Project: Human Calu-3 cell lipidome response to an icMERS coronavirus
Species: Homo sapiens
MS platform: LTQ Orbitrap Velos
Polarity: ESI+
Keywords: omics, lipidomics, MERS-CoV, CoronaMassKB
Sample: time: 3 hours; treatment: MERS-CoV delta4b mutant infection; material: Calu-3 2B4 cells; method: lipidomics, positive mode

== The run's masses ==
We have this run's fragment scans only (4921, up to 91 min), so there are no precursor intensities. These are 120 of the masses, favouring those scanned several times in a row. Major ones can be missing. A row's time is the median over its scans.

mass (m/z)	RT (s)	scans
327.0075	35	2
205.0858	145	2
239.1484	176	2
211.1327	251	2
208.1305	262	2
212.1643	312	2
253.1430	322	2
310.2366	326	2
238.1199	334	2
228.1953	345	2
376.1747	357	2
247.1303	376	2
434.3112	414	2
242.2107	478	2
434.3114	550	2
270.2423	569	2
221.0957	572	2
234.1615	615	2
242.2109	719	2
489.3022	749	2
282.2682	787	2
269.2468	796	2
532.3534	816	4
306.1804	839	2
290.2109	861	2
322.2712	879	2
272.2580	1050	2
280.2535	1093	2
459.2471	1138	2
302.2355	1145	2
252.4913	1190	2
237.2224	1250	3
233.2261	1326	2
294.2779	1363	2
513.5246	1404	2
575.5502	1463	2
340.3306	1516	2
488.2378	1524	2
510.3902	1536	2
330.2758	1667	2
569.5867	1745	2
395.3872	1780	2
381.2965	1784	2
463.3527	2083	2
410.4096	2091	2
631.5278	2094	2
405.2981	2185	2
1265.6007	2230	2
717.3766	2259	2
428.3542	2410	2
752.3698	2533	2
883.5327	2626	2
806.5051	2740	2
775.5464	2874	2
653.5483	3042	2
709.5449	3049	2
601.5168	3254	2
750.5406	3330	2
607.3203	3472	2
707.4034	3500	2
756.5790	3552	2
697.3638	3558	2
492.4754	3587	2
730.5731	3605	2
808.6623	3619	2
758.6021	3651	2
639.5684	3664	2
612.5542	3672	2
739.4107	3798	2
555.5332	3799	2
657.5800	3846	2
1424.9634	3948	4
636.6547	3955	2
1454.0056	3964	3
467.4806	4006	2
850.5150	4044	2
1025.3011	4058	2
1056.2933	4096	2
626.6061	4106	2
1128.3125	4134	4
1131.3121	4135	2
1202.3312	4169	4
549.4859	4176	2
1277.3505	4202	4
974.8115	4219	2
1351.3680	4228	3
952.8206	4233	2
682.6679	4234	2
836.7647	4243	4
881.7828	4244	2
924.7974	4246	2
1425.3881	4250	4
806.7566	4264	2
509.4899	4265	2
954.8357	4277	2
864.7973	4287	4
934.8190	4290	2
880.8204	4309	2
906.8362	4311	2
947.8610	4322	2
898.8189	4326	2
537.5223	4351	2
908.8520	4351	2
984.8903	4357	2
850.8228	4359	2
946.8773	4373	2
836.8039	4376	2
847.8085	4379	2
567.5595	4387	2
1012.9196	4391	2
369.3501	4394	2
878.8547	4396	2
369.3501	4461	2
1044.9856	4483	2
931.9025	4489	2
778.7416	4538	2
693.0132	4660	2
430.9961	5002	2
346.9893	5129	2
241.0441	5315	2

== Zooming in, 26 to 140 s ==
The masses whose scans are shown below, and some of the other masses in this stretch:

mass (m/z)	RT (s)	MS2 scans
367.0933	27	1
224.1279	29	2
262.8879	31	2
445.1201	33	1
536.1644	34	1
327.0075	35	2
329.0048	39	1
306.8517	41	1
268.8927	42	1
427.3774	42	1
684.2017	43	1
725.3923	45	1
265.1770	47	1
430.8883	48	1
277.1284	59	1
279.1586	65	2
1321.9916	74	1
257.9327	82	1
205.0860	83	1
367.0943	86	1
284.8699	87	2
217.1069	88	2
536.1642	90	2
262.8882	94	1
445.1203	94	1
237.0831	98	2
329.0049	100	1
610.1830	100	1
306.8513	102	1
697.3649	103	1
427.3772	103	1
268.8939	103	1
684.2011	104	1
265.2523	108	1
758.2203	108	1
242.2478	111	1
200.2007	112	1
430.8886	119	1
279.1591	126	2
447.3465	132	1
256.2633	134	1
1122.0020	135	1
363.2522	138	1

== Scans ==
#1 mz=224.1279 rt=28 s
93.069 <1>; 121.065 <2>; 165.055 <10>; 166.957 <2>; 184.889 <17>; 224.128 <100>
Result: Best ion formula, uncertain: C12H18NO3+. The call may need more than this one scan.

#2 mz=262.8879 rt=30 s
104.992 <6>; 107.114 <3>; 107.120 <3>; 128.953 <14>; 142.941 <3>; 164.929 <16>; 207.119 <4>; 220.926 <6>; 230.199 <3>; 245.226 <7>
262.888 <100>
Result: Likely inorganic or metal-containing ion. This scan alone may not settle the call. Confidence 0.78.

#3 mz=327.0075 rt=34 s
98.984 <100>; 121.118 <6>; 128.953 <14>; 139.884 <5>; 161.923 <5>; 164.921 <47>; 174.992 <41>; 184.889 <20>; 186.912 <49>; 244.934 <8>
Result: Best ion formula, uncertain: C9H19Cl3O4P+. Confidence 0.57. Likely class: Organic phosphoric acids and derivatives.
Candidates for C9H18Cl3O4P [M+H]+, with the chance of each:
Tris(1-chloro-2-propyl)phosphate, CC(CCl)OP(=O)(OC(C)CCl)OC(C)CCl (20%)
not listed (80%)

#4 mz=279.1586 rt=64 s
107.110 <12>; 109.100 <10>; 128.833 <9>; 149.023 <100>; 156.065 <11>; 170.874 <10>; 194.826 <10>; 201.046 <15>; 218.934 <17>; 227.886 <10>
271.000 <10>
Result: C16H23O4+; most likely C16H22O4 as [M+H]+. No structure assigned. Confidence 0.86.
Peaks:
149.023: C8H5O3+

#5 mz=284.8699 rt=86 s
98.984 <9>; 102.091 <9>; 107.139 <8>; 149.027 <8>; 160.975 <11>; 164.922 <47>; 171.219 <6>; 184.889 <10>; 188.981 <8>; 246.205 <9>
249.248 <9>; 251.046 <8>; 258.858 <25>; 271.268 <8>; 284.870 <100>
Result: Likely inorganic or metal-containing ion. This scan alone may not settle the call. Confidence 0.78.

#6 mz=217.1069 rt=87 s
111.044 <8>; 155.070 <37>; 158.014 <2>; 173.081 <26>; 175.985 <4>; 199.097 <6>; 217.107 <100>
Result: Formula C10H16O5 ([M+H]+), rings plus double bonds: 3. No structure assigned.
Peaks:
217.107: C10H17O5+ (precursor)
199.097: C10H15O4+ (loss of H2O)
173.081: C8H13O4+ (loss of C2H4O)
155.070: C8H11O3+ (loss of C2H6O2)
111.044: C6H7O2+

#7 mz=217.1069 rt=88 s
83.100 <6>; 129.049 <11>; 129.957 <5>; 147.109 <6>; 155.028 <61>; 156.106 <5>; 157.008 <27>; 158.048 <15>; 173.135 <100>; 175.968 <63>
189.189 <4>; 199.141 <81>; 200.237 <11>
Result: Best ion formula, uncertain: C10H17O5+. This scan alone may not settle the call. Some main peaks are unassigned, so the spectrum may be mixed.

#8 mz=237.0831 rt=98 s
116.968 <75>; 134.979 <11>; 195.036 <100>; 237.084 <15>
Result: Likely inorganic or metal-containing ion. Confidence 0.93.

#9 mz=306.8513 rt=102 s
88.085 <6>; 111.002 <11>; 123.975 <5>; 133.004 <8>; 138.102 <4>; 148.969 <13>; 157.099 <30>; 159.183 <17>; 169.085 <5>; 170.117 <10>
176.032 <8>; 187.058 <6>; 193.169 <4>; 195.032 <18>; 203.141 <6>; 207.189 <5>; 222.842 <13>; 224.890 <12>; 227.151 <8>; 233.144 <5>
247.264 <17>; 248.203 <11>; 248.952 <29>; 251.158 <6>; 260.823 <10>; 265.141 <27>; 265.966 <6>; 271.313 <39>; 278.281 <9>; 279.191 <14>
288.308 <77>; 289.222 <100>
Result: Likely inorganic or metal-containing ion. This scan alone may not settle the call. Confidence 0.78.

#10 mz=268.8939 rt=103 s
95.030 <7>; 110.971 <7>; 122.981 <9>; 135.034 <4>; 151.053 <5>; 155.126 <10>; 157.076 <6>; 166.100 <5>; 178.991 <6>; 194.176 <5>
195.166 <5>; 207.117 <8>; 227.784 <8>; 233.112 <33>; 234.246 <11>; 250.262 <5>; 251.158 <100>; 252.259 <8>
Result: Likely inorganic or metal-containing ion. This scan alone may not settle the call. Confidence 0.67.

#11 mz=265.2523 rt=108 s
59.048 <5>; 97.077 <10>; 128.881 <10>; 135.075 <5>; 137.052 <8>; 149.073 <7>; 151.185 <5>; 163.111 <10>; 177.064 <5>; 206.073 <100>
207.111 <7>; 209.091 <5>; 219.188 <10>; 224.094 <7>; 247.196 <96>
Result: Ion formula C18H33O+; adduct and structure open. This scan alone may not settle the call. Some main peaks are unassigned, so the spectrum may be mixed.

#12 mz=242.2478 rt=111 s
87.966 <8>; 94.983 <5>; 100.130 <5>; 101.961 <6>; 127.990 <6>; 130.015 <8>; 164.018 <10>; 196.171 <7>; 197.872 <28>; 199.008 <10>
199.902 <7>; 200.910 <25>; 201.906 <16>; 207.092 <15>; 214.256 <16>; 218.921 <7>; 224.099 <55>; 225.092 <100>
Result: Best ion formula, uncertain: C15H32NO+. This scan alone may not settle the call. Some main peaks are unassigned, so the spectrum may be mixed.

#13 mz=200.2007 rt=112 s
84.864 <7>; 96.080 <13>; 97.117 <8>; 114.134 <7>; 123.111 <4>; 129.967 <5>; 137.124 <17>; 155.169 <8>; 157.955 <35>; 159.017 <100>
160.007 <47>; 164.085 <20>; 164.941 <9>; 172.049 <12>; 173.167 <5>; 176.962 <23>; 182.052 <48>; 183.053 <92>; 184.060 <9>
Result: Best ion formula, uncertain: C12H26NO+. Some main peaks are unassigned, so the spectrum may be mixed.

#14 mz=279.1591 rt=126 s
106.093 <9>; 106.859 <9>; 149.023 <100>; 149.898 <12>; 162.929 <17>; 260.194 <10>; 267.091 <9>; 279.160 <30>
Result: C16H23O4+; most likely C16H22O4 as [M+H]+. No structure assigned. Confidence 0.89. Likely class: Benzene and substituted derivatives. This scan alone may not settle the call.
Candidates for C16H22O4 [M+H]+, with the chance of each:
Dibutyl phthalate, CCCCOC(=O)c1ccccc1C(=O)OCCCC (24%)
not listed (76%)
Peaks:
279.160: C16H23O4+ (precursor)
149.023: C8H5O3+

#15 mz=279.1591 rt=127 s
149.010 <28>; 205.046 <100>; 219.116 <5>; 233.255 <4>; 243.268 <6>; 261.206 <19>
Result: Best ion formula, uncertain: C16H23O4+. This scan alone may not settle the call. Some main peaks are unassigned, so the spectrum may be mixed.

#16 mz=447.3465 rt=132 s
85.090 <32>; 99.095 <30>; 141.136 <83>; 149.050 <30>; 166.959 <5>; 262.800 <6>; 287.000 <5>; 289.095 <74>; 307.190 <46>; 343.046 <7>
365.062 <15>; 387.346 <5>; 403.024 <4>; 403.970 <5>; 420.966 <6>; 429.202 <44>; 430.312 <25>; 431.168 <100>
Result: Best ion formula, uncertain: C28H47O4+. This scan alone may not settle the call. Some main peaks are unassigned, so the spectrum may be mixed.

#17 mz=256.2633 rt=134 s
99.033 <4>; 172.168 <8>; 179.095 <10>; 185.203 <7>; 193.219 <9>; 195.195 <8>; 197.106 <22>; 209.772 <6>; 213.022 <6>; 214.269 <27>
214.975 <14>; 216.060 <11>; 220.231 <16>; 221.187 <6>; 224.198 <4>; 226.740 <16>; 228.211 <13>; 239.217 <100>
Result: Best ion formula, uncertain: C16H34NO+. This scan alone may not settle the call. Some main peaks are unassigned, so the spectrum may be mixed.

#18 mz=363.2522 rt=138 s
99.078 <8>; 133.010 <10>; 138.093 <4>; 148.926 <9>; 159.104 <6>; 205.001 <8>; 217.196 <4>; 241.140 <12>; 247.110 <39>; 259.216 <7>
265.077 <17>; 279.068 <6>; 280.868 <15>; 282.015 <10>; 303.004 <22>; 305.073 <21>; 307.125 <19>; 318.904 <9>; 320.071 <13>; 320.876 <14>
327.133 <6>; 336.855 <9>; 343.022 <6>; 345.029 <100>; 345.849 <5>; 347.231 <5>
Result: Best ion formula, uncertain: C22H35O4+. This scan alone may not settle the call. Some main peaks are unassigned, so the spectrum may be mixed.

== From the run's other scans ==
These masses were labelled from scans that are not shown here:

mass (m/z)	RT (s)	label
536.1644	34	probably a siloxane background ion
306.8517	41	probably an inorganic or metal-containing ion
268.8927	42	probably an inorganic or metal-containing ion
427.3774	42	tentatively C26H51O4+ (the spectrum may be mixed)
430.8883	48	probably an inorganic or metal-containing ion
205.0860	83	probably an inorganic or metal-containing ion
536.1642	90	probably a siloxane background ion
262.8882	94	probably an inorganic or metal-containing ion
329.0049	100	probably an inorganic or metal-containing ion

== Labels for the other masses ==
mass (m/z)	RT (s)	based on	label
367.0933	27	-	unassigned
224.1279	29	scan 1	tentatively C12H18NO3+
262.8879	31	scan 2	probably an inorganic or metal-containing ion
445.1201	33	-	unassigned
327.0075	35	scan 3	tentatively C9H19Cl3O4P+
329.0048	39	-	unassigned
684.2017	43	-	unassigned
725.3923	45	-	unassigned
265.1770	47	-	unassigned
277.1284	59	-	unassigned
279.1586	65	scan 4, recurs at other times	probably C16H22O4 [M+H]+ (perhaps background, or a peak's tail)
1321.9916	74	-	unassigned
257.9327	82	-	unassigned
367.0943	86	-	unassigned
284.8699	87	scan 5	probably an inorganic or metal-containing ion
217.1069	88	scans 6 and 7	probably C10H16O5 [M+H]+
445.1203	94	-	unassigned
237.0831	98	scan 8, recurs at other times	probably an inorganic or metal-containing ion (perhaps background, or a peak's tail)
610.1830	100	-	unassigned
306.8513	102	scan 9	probably an inorganic or metal-containing ion
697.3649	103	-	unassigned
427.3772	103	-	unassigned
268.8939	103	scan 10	probably an inorganic or metal-containing ion
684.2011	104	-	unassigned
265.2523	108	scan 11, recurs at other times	probably C18H33O+ (the spectrum may be mixed) (perhaps background, or a peak's tail)
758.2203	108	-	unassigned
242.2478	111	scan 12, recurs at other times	tentatively C15H32NO+ (the spectrum may be mixed) (perhaps background, or a peak's tail)
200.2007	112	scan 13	tentatively C12H26NO+ (the spectrum may be mixed)
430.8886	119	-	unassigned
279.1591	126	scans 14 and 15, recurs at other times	probably C16H22O4 [M+H]+ (perhaps background, or a peak's tail)
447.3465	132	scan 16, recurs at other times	tentatively C28H47O4+ (the spectrum may be mixed) (perhaps background, or a peak's tail)
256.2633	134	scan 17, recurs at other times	tentatively C16H34NO+ (the spectrum may be mixed) (perhaps background, or a peak's tail)
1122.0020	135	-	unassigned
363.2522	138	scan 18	tentatively C22H35O4+ (the spectrum may be mixed)